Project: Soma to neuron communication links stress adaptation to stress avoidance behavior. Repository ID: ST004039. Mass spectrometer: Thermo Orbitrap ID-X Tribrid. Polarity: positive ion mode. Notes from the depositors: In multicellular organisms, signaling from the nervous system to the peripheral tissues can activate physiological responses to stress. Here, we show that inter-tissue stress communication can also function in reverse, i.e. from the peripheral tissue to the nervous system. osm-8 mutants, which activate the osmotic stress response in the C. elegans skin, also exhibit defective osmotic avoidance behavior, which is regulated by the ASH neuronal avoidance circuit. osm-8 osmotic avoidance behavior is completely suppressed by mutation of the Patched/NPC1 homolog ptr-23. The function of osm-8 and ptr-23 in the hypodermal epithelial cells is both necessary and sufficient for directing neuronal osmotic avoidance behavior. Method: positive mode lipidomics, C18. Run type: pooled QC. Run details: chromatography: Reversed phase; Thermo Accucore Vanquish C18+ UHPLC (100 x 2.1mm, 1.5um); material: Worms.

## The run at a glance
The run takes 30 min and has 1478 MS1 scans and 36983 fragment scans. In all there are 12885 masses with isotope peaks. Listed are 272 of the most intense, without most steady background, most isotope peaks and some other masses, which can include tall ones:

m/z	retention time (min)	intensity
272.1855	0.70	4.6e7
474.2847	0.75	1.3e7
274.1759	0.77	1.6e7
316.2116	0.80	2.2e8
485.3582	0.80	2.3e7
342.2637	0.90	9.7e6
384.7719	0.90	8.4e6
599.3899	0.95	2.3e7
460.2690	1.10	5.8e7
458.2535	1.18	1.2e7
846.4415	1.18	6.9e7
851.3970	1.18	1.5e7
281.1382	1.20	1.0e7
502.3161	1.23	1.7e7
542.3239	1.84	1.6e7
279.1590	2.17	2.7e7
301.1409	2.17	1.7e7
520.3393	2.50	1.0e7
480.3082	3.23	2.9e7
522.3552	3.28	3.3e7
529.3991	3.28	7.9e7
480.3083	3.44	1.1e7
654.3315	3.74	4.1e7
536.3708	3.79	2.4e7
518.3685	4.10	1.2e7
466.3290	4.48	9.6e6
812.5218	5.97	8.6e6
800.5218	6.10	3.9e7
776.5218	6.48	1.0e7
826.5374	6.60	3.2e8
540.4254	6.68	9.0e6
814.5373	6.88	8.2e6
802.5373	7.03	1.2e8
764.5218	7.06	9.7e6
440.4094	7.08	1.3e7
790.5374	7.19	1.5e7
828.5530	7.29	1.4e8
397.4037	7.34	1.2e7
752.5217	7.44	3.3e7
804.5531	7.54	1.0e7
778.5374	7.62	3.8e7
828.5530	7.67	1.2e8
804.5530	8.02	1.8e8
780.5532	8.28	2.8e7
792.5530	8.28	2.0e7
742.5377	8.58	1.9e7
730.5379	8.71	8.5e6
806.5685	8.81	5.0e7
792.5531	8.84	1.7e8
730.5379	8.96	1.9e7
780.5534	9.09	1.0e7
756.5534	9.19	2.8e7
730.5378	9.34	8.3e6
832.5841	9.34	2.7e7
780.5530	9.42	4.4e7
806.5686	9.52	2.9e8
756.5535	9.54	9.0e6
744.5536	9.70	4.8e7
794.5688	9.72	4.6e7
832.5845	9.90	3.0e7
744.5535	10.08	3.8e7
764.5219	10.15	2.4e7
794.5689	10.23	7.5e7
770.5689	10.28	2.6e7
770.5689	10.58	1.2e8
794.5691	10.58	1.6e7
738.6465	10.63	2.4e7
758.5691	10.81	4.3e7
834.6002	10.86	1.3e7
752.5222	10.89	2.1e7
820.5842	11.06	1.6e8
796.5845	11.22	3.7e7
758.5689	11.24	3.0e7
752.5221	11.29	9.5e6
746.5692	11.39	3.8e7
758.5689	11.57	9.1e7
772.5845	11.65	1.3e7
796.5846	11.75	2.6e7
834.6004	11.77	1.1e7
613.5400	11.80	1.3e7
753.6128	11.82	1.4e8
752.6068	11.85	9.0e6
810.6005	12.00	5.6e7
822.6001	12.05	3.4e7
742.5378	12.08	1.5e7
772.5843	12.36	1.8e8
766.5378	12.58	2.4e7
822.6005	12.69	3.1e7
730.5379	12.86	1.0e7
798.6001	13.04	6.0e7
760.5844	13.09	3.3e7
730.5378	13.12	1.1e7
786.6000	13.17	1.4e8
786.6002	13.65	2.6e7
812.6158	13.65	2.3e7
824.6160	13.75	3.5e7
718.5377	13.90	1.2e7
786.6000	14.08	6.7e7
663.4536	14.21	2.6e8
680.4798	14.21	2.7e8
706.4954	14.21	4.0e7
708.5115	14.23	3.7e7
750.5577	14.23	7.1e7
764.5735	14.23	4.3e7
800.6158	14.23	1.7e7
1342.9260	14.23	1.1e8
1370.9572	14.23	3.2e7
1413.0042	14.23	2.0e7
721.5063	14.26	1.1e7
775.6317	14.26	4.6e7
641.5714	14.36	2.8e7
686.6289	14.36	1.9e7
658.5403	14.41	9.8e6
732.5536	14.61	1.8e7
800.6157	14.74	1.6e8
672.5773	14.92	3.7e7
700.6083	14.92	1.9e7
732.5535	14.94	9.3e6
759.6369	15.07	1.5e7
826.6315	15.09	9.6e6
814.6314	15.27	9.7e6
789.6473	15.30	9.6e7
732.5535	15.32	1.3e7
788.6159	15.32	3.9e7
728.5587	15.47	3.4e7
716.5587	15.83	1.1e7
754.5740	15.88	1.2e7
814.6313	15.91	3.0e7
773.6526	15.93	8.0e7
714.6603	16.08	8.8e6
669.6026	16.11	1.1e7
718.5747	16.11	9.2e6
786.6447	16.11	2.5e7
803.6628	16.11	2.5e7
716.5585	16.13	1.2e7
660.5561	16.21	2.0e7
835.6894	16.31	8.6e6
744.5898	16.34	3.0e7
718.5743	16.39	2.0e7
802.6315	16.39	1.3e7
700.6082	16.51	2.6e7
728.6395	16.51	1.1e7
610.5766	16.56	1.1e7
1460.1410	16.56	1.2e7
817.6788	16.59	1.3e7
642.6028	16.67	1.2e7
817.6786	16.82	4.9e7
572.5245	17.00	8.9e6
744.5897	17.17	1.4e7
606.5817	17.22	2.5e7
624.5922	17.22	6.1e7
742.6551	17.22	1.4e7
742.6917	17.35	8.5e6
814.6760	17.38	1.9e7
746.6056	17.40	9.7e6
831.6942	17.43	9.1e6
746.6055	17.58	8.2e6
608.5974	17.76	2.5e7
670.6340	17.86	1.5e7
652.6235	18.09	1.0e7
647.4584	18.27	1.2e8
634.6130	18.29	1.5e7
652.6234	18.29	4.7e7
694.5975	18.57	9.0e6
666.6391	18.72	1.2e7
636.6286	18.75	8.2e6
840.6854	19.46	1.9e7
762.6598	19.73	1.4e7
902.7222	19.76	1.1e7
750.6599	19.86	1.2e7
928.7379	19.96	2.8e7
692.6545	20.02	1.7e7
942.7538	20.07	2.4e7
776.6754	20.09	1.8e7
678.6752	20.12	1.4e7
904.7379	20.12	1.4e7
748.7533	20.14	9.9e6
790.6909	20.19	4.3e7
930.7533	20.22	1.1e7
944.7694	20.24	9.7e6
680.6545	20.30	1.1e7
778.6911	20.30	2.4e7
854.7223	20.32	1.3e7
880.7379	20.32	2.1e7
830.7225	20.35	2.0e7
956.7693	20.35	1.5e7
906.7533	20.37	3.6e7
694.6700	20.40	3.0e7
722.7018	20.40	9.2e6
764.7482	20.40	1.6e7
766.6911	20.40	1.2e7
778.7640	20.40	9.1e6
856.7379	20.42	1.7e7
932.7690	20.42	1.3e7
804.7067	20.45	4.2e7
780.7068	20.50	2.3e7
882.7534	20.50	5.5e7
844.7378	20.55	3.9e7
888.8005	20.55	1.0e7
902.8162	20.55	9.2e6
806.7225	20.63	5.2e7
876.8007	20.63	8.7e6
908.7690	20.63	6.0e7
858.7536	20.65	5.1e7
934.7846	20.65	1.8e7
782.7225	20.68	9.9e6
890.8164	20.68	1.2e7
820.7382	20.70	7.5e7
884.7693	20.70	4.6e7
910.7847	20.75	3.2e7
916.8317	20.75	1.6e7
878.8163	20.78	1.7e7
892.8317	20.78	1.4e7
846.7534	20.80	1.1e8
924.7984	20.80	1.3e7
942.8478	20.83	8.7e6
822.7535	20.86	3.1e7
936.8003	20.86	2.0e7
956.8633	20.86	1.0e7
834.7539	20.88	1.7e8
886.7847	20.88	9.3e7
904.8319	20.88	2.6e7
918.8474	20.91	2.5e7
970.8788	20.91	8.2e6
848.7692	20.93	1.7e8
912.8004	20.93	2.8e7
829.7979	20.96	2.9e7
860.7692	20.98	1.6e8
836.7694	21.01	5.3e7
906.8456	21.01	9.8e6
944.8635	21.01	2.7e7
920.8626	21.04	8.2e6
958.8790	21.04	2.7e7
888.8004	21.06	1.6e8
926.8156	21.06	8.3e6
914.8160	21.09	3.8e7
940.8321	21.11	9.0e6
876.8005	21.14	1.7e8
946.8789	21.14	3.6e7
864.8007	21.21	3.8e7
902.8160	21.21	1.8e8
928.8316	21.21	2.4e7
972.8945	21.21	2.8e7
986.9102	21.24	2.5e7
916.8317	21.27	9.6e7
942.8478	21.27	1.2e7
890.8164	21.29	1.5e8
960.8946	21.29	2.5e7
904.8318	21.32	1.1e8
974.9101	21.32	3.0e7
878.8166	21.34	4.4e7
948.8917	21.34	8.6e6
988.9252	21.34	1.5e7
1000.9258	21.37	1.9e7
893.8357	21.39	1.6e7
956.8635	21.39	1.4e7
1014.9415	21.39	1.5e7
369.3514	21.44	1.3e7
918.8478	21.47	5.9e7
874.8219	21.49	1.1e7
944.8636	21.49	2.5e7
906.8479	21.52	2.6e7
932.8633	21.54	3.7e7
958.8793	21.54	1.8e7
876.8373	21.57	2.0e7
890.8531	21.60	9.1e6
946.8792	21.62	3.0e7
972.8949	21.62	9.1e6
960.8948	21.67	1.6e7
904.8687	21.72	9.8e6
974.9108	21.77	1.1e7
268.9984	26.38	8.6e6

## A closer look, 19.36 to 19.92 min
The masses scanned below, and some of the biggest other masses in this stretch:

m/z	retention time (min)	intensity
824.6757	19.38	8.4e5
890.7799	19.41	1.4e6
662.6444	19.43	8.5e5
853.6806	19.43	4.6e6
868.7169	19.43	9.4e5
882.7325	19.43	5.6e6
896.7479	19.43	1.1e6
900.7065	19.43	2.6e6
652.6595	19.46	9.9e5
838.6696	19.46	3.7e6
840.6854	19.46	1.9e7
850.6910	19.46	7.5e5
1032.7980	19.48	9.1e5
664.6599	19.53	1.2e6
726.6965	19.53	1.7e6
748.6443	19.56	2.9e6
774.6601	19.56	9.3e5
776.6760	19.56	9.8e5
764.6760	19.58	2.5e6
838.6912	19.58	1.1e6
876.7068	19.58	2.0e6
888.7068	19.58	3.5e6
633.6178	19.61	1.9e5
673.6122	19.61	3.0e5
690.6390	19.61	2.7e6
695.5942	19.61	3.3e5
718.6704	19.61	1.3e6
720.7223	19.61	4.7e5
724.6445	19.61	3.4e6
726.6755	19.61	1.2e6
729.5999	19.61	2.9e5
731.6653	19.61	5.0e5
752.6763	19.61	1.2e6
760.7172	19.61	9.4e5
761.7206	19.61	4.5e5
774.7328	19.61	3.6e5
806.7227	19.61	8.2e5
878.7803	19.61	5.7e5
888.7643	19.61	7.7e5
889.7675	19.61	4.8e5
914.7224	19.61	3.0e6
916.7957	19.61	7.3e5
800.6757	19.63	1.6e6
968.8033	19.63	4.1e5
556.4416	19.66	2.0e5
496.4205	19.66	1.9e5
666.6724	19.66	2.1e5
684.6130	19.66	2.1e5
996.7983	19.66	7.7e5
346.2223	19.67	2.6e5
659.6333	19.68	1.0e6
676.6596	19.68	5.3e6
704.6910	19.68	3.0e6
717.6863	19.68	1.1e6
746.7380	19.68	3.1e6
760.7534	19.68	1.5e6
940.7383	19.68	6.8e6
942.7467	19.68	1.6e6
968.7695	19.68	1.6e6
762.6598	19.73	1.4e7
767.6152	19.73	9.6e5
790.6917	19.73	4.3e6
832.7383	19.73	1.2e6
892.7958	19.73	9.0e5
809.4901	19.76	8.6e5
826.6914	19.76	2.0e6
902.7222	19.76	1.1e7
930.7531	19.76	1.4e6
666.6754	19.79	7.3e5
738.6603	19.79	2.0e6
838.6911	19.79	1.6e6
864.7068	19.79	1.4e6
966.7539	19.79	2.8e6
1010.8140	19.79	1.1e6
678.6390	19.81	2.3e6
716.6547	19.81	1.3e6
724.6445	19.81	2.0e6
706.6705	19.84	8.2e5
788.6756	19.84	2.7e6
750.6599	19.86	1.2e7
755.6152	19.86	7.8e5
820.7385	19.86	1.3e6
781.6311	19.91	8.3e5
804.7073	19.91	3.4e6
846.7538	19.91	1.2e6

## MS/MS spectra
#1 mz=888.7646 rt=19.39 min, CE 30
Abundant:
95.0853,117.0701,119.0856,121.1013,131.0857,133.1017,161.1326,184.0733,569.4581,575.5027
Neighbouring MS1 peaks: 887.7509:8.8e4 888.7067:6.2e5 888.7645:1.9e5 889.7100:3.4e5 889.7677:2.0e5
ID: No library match. No formula scored well. By mass alone: 161.1326 C12H17+, 131.0857 C10H11+, 121.1013 C9H13+, 119.0856 C9H11+, 117.0701 C9H9+, 95.0853 C7H11+. The spectrum may be mixed.

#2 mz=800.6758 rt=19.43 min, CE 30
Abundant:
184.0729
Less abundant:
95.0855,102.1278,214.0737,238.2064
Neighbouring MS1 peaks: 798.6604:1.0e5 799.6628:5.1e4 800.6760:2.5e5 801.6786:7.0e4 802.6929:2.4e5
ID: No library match. No formula scored well. By mass alone: 102.1278 C6H16N+, 95.0855 C7H11+.

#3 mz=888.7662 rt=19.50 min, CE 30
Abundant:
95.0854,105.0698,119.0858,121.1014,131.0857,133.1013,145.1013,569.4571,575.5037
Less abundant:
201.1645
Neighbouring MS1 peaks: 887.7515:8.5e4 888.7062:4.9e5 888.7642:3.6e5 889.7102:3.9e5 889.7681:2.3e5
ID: Ion formula probably C55H102NO7+. Confidence 0.53. The spectrum may be mixed.
Peak assignments: m/z 575.5037 C37H67O4+; m/z 145.1013 C11H13+; m/z 133.1013 C10H13+; m/z 131.0857 C10H11+; m/z 121.1014 C9H13+; m/z 119.0858 C9H11+; m/z 105.0698 C8H9+; m/z 95.0854 C7H11+

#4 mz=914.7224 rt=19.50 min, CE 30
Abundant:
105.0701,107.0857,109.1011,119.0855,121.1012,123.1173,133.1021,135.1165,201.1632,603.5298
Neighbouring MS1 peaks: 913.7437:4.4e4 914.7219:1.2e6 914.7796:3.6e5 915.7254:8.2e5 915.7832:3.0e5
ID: Ion formula probably C59H96NO6+.
Peak assignments: m/z 201.1632 C15H21+; m/z 135.1165 C10H15+; m/z 123.1173 C9H15+; m/z 121.1012 C9H13+; m/z 119.0855 C9H11+; m/z 109.1011 C8H13+; m/z 107.0857 C8H11+; m/z 105.0701 C8H9+

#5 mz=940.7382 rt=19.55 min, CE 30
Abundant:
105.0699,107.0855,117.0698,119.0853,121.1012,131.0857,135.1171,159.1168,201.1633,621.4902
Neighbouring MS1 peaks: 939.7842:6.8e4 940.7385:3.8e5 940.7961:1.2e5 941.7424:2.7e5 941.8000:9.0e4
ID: Composition C61H98NO6+; not identified further. Confidence 0.98. Class: Glycerolipids.
Peak assignments: m/z 621.4902 C44H63NO+•; m/z 201.1633 C15H21+; m/z 159.1168 C12H15+; m/z 135.1171 C10H15+; m/z 131.0857 C10H11+; m/z 121.1012 C9H13+; m/z 119.0853 C9H11+; m/z 117.0698 C9H9+; m/z 107.0855 C8H11+; m/z 105.0699 C8H9+

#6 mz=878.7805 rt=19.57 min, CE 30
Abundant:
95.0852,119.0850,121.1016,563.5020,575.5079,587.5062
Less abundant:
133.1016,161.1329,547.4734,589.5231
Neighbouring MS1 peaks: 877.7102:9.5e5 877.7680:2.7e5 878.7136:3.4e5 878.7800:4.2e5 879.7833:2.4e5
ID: Ion formula probably C54H104NO7+.
Peak assignments: m/z 563.5020 C36H67O4+; m/z 161.1329 C12H17+; m/z 133.1016 C10H13+; m/z 121.1016 C9H13+; m/z 119.0850 C9H11+; m/z 95.0852 C7H11+

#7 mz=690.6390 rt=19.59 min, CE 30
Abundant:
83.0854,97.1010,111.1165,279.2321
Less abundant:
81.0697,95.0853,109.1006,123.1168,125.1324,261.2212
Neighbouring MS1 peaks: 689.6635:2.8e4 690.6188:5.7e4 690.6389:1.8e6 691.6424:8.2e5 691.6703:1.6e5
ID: Ion C44H84NO4+, likely [M+NH4]+ of C44H80O4; structure open. Confidence 0.90.
Peak assignments: m/z 279.2321 C18H31O2+; m/z 261.2212 C18H29O+; m/z 125.1324 C9H17+; m/z 123.1168 C9H15+; m/z 111.1165 C8H15+; m/z 109.1006 C8H13+; m/z 97.1010 C7H13+; m/z 95.0853 C7H11+; m/z 83.0854 C6H11+; m/z 81.0697 C6H9+

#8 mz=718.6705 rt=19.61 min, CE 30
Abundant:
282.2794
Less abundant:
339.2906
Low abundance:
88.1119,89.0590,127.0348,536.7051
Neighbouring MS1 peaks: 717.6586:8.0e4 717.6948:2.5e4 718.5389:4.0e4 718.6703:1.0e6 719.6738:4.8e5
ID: Ion formula probably C44H89NNaO4+. This ion alone may not settle the call. Confidence 0.52.
Peak assignments: m/z 282.2794 C18H36NO+; m/z 88.1119 C5H14N+

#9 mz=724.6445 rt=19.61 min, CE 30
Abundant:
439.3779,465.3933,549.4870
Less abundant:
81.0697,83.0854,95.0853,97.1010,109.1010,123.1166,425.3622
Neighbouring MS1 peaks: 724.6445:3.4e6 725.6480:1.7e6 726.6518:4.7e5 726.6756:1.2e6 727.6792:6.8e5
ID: triacylglycerol; TG 41:1; C44H82O6; [M+NH4]+.
Peak assignments: m/z 549.4870 C35H65O4+; m/z 465.3933 C29H53O4+; m/z 439.3779 C27H51O4+; m/z 425.3622 C26H49O4+; m/z 123.1166 C9H15+; m/z 109.1010 C8H13+; m/z 97.1010 C7H13+; m/z 95.0853 C7H11+; m/z 83.0854 C6H11+; m/z 81.0697 C6H9+

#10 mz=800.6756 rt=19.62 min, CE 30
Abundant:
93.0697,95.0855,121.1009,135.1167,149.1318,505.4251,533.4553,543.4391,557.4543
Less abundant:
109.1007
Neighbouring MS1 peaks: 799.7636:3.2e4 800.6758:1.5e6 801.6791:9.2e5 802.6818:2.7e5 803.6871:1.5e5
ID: Level 3: TG 47:5 | C50H86O6 | [M+NH4]+.
Peak assignments: m/z 557.4543 C36H61O4+; m/z 543.4391 C35H59O4+; m/z 533.4553 C34H61O4+; m/z 505.4251 C32H57O4+; m/z 149.1318 C11H17+; m/z 135.1167 C10H15+; m/z 121.1009 C9H13+; m/z 109.1007 C8H13+; m/z 95.0855 C7H11+; m/z 93.0697 C7H9+

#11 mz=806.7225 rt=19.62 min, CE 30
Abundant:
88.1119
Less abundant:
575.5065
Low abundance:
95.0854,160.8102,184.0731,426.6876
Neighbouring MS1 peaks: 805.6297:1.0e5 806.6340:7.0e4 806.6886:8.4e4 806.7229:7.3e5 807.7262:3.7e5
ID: Composition C50H96NO6+; not identified further. Confidence 0.94. Class: Glycerolipids.
Peak assignments: m/z 95.0854 C7H11+

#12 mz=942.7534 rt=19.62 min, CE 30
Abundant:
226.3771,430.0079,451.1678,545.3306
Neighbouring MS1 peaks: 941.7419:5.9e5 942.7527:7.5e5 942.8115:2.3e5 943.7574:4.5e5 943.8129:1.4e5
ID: Ion formula probably C61H100NO6+. This scan alone may not settle the call.

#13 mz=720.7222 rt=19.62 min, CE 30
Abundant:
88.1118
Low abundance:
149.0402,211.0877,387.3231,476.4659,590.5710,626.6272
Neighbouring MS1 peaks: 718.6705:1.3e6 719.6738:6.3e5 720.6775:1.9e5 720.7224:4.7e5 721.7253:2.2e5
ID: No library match. Ranked ion formulas (unconfirmed): C47H94NO3+ 0.40. By mass alone: 88.1118 C5H14N+.

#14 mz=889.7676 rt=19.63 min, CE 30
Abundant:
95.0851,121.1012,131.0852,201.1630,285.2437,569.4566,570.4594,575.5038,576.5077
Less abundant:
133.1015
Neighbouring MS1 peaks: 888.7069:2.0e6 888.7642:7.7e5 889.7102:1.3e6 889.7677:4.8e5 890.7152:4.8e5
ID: Ion formula probably C55H102NO7+. Confidence 0.87. Class: Glycerolipids. What was isolated is the M+1 isotope of that ion. The spectrum may be mixed.

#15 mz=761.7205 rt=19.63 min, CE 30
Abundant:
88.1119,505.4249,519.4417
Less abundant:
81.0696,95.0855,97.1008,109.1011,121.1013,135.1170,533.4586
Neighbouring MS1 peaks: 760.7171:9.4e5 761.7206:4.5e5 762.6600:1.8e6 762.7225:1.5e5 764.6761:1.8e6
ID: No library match. No formula scored well. By mass alone: 135.1170 C10H15+, 121.1013 C9H13+, 109.1011 C8H13+, 97.1008 C7H13+, 95.0855 C7H11+, 88.1119 C5H14N+, 81.0696 C6H9+.

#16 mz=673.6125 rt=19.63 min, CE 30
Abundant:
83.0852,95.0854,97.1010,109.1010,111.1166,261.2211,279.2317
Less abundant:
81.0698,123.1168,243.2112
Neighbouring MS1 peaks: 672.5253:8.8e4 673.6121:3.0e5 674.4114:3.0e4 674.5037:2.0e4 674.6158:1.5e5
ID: Appears at about the same time as scan 7, and together they fit one molecule, C44H80O4, as [M+NH4]+ there and [M+H]+ here. That would make the ion C44H81O4+.
Peak assignments: m/z 279.2317 C18H31O2+; m/z 261.2211 C18H29O+; m/z 243.2112 C18H27+; m/z 123.1168 C9H15+; m/z 111.1166 C8H15+; m/z 109.1010 C8H13+; m/z 97.1010 C7H13+; m/z 95.0854 C7H11+; m/z 83.0852 C6H11+; m/z 81.0698 C6H9+

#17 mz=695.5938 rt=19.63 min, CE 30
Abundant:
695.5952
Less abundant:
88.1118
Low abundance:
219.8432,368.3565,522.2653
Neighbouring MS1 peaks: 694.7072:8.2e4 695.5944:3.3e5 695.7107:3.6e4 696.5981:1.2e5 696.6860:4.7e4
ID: Comes out with scan 7, and the two masses fit one molecule, C44H80O4, as [M+NH4]+ there and [M+Na]+ here. The ion is then C44H80NaO4+.

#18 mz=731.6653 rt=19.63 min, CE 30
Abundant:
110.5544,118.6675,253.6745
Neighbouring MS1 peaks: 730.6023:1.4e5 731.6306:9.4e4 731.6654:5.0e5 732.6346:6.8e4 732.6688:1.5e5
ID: Ion formula probably C46H87N2O4+. This ion alone may not settle the call.

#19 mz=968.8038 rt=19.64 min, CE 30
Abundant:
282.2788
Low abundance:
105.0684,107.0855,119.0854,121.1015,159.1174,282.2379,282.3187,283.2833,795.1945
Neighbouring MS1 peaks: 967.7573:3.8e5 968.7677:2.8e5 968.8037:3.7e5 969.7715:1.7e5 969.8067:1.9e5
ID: Ion formula probably C57H111NO8P+. Confidence 0.65.
Peak assignments: m/z 282.2788 C18H36NO+; m/z 119.0854 C9H11+
Chance of each structure for C57H110NO8P [M+H]+: 0.25 CCCCCCCCC=CCCCCCCCC(=O)OC(COC=CCCCCCCCCCCCCCCCC)COP(=O)(O)OCCNC(=O)CCCCCCCCCCCCCCC; 0.04 CCCCCC=CCC=CCCCCCCCCCC(=O)OC(COCCCCCCCCCCCCCCCC)COP(=O)(O)OCCNC(=O)CCCCCCCCCCCCCCC; 0.03 CCCCC=CCCCCCCCC(=O)OC(COCCCCCCCCCCCCC=CCCCCCCCC)COP(=O)(O)OCCNC(=O)CCCCCCCCCCCCCCC; 0.68 something else

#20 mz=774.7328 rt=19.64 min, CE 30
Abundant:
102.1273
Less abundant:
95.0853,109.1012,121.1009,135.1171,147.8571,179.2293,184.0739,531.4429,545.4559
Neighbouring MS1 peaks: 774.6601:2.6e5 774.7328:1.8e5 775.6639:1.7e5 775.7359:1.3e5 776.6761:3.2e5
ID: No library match. No formula scored well. By mass alone: 121.1009 C9H13+, 109.1012 C8H13+, 102.1273 C6H16N+, 95.0853 C7H11+. The spectrum may be mixed.

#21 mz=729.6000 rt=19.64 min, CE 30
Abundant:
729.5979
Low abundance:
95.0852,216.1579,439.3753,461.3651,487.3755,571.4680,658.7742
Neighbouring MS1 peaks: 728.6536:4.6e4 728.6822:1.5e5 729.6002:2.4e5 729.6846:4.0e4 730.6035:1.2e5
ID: Elutes with scan 9, and together they fit one molecule, C44H82O6, as [M+NH4]+ there and [M+Na]+ here. So this ion is probably C44H82NaO6+.
Peak assignments: m/z 729.5979 precursor; m/z 571.4680 C35H64NaO4+; m/z 487.3755 C29H52NaO4+; m/z 439.3753 C25H52NaO4+; m/z 95.0852 C7H11+

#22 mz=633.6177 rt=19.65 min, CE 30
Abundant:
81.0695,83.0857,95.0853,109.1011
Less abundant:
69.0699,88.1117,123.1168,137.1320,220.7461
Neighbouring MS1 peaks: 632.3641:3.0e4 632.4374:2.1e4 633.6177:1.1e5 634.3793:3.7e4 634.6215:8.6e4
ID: Ion formula probably C42H81O3+. This ion alone may not settle the call. Confidence 0.64.
Peak assignments: m/z 137.1320 C10H17+; m/z 123.1168 C9H15+; m/z 109.1011 C8H13+; m/z 95.0853 C7H11+; m/z 83.0857 C6H11+; m/z 81.0695 C6H9+; m/z 69.0699 C5H9+

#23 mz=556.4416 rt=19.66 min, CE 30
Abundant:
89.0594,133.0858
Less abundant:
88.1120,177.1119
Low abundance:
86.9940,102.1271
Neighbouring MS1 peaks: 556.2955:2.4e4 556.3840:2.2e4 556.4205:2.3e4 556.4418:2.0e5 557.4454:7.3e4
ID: Composition C28H62NO9+; not identified further. Confidence 1.00. Class: Organooxygen compounds.
Peak assignments: m/z 177.1119 C8H17O4+; m/z 133.0858 C6H13O3+; m/z 89.0594 C4H9O2+

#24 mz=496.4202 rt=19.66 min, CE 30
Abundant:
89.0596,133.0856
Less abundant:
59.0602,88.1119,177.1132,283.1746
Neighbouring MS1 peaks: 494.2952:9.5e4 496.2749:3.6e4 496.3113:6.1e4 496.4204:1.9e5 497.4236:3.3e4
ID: Composition C26H58NO7+; not identified further. Confidence 0.92.
Peak assignments: m/z 283.1746 C12H27O7+

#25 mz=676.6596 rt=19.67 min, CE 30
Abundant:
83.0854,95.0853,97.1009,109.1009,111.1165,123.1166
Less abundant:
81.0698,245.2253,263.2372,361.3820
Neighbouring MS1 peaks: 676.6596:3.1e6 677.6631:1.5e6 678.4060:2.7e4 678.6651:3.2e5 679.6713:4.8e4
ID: Composition C44H86NO3+; not identified further. Confidence 0.99.
Peak assignments: m/z 361.3820 C26H49+; m/z 263.2372 C18H31O+; m/z 245.2253 C18H29+; m/z 123.1166 C9H15+; m/z 111.1165 C8H15+; m/z 109.1009 C8H13+; m/z 97.1009 C7H13+; m/z 95.0853 C7H11+; m/z 83.0854 C6H11+; m/z 81.0698 C6H9+

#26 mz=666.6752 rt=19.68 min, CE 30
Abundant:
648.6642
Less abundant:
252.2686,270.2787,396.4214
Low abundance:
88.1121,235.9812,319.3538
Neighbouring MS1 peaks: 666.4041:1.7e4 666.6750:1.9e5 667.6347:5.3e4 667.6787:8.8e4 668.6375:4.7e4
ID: Ion C43H88NO3+, likely [M+H]+ of C43H87NO3; structure open. Confidence 0.98. Class: Sphingolipids.
Peak assignments: m/z 648.6642 C43H86NO2+; m/z 270.2787 C17H36NO+; m/z 252.2686 C17H34N+; m/z 88.1121 C5H14N+

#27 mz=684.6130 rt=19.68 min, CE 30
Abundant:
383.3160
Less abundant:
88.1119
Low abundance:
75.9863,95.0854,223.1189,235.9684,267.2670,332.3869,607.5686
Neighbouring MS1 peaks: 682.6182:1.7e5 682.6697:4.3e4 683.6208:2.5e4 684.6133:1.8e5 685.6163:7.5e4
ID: Composition C41H82NO6+; not identified further.

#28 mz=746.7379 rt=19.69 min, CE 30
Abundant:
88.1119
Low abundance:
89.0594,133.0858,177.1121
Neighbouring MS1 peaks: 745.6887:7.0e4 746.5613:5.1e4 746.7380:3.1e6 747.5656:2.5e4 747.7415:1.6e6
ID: Ion formula probably C49H96NO3+. This scan alone may not settle the call. Confidence 0.74.
Peak assignments: m/z 88.1119 C5H14N+

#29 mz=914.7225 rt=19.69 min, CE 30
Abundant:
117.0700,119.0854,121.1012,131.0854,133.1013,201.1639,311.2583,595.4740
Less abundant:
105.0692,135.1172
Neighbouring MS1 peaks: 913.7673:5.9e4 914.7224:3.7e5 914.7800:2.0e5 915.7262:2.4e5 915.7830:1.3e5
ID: Composition C59H96NO6+; not identified further. Confidence 0.97.
Peak assignments: m/z 595.4740 C42H61NO+•; m/z 311.2583 C19H35O3+; m/z 201.1639 C15H21+; m/z 135.1172 C10H15+; m/z 133.1013 C10H13+; m/z 131.0854 C10H11+; m/z 121.1012 C9H13+; m/z 119.0854 C9H11+; m/z 117.0700 C9H9+; m/z 105.0692 C8H9+

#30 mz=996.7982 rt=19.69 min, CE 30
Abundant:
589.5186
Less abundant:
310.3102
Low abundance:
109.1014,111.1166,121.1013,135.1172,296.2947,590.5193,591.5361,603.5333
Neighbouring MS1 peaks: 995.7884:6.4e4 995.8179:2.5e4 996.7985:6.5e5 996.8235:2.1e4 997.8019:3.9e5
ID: Tentatively CCCCCC=CCC=CCCCCCCCC(=O)OC(COC(=O)CCCCCCCCCCCCCCCC)COP(=O)(O)OCCNC(=O)CCCCCCCCCCCCCCCCC or a related isomer (C58H110NO9P, [M+H]+). Confidence 0.53. Class: Glycerophospholipids.
Peak assignments: m/z 603.5333 C39H71O4+; m/z 589.5186 C38H69O4+; m/z 310.3102 C20H40NO+; m/z 121.1013 C9H13+; m/z 109.1014 C8H13+
Chance of each structure for C58H110NO9P [M+H]+: 0.19 CCCCCC=CCC=CCCCCCCCC(=O)OC(COC(=O)CCCCCCCCCCCCCCCC)COP(=O)(O)OCCNC(=O)CCCCCCCCCCCCCCCCC; 0.13 CCCCCC=CCC=CCCCCCCCC(=O)OCC(COP(=O)(O)OCCNC(=O)CCCCCCCCCCCCCCCCC)OC(=O)CCCCCCCCCCCCCCCC; 0.68 something else

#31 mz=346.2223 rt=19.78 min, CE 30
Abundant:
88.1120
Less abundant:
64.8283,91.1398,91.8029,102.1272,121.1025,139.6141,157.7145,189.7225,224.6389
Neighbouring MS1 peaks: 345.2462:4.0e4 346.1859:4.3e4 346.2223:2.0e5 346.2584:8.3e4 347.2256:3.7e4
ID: Ion formula probably C17H32NO6+. This scan alone may not settle the call. Much of the strong signal is not assigned to this ion.

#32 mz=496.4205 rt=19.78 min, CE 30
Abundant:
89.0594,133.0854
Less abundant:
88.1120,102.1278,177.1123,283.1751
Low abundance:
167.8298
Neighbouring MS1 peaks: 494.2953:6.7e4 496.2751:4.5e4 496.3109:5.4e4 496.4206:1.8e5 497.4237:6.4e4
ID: Composition C26H58NO7+; not identified further. Confidence 0.92.
Peak assignments: m/z 283.1751 C12H27O7+

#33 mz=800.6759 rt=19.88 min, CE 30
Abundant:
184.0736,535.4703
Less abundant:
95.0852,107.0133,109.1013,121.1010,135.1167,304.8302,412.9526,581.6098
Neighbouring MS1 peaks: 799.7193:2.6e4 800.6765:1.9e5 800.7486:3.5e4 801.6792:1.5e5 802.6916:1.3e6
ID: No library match. No formula scored well. By mass alone: 135.1167 C10H15+, 121.1010 C9H13+, 109.1013 C8H13+, 95.0852 C7H11+.

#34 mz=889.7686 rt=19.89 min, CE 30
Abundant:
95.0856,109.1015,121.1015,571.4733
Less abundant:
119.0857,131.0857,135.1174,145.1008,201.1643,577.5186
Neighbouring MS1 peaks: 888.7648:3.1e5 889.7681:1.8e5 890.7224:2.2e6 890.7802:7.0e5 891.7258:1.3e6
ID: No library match. No formula scored well. By mass alone: 145.1008 C11H13+, 131.0857 C10H11+, 119.0857 C9H11+, 95.0856 C7H11+.

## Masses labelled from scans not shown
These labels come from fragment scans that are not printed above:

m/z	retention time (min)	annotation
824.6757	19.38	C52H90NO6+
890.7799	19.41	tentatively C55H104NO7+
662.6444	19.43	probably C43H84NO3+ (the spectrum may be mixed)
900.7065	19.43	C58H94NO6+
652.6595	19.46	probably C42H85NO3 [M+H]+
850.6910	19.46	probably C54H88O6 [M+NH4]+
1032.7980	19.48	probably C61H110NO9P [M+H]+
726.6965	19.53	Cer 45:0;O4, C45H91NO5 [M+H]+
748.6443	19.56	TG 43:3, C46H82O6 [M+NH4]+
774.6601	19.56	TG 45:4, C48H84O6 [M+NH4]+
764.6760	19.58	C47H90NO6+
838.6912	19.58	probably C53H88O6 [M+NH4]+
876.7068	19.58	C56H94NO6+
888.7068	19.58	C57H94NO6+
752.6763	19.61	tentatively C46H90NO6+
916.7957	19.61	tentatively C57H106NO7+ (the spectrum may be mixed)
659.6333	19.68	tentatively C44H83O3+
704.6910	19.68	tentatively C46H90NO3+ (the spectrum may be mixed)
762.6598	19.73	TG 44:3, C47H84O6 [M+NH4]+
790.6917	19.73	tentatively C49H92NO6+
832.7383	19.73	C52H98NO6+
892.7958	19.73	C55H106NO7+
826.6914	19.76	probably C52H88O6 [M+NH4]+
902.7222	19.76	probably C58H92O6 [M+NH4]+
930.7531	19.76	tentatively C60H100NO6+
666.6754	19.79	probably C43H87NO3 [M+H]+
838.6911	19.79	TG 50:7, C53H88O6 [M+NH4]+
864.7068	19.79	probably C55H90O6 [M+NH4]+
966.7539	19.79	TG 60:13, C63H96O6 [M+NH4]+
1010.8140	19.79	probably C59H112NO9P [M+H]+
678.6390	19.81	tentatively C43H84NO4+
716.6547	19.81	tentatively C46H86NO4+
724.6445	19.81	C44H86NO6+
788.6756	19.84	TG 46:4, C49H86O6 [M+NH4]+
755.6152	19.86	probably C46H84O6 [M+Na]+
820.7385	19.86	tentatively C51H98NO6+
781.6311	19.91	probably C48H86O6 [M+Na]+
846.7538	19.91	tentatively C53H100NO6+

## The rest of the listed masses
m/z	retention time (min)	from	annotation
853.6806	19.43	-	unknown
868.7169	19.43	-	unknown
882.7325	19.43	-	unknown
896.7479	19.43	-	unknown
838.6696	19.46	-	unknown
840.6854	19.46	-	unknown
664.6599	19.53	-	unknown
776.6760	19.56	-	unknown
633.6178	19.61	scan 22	tentatively C42H81O3+
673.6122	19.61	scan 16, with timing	probably [M+H]+ of the molecule that gives 690.6390 (C44H80O4)
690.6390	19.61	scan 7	probably C44H80O4 [M+NH4]+
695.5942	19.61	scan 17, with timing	probably [M+Na]+ of the molecule that gives 690.6390 (C44H80O4)
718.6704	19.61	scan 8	tentatively C44H89NNaO4+
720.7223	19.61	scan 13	unknown
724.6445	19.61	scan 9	TG 41:1, C44H82O6 [M+NH4]+
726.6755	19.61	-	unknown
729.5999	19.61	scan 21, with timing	probably [M+Na]+ of the molecule that gives 724.6445 (TG 41:1)
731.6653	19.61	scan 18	tentatively C46H87N2O4+
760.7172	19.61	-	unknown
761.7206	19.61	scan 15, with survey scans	probably an isotope peak of 760.7172
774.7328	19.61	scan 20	unknown
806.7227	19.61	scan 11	C50H96NO6+
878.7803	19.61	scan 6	tentatively C54H104NO7+
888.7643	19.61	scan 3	tentatively C55H102NO7+ (the spectrum may be mixed)
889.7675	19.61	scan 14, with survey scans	probably an isotope peak of 888.7643
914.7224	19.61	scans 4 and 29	tentatively C59H96NO6+
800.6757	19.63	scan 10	TG 47:5, C50H86O6 [M+NH4]+
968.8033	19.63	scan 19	tentatively C57H111NO8P+
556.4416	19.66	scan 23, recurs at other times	C28H62NO9+ (perhaps background, or a peak's tail)
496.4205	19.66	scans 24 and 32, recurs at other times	C26H58NO7+ (perhaps background, or a peak's tail)
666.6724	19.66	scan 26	probably C43H87NO3 [M+H]+
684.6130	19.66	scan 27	probably C41H82NO6+
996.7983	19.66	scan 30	tentatively CCCCCC=CCC=CCCCCCCCC(=O)OC(COC(=O)CCCCCCCCCCCCCCCC)COP(=O)(O)OCCNC(=O)CCCCCCCCCCCCCCCCC or an isomer, C58H110NO9P [M+H]+
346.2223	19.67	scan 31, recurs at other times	tentatively C17H32NO6+ (the spectrum may be mixed) (perhaps background, or a peak's tail)
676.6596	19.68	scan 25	C44H86NO3+
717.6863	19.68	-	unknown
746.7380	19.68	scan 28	tentatively C49H96NO3+
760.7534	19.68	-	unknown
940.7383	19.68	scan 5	C61H98NO6+
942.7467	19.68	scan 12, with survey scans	probably an isotope peak of 940.7383, and not the ion that its scan alone suggests
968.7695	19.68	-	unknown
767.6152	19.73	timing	probably [M+Na]+ of the molecule that gives 762.6598 (TG 44:3)
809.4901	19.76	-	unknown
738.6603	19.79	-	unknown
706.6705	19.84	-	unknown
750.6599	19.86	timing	probably [M+NH4]+ of the molecule that gives 755.6152 (C46H84O6)
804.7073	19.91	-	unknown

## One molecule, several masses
- At 19.61 min, 2 masses probably come from one molecule, TG 41:1 (C44H82O6): 724.6445 [M+NH4]+ and 729.5999 [M+Na]+.
- At 19.61 min, 3 masses probably come from one molecule, C44H80O4: 690.6390 [M+NH4]+, 673.6122 [M+H]+ and 695.5942 [M+Na]+.
- At 19.73 min, 2 masses probably come from one molecule, TG 44:3 (C47H84O6): 762.6598 [M+NH4]+ and 767.6152 [M+Na]+.
- At 19.86 min, 2 masses probably come from one molecule, C46H84O6: 755.6152 [M+Na]+ and 750.6599 [M+NH4]+.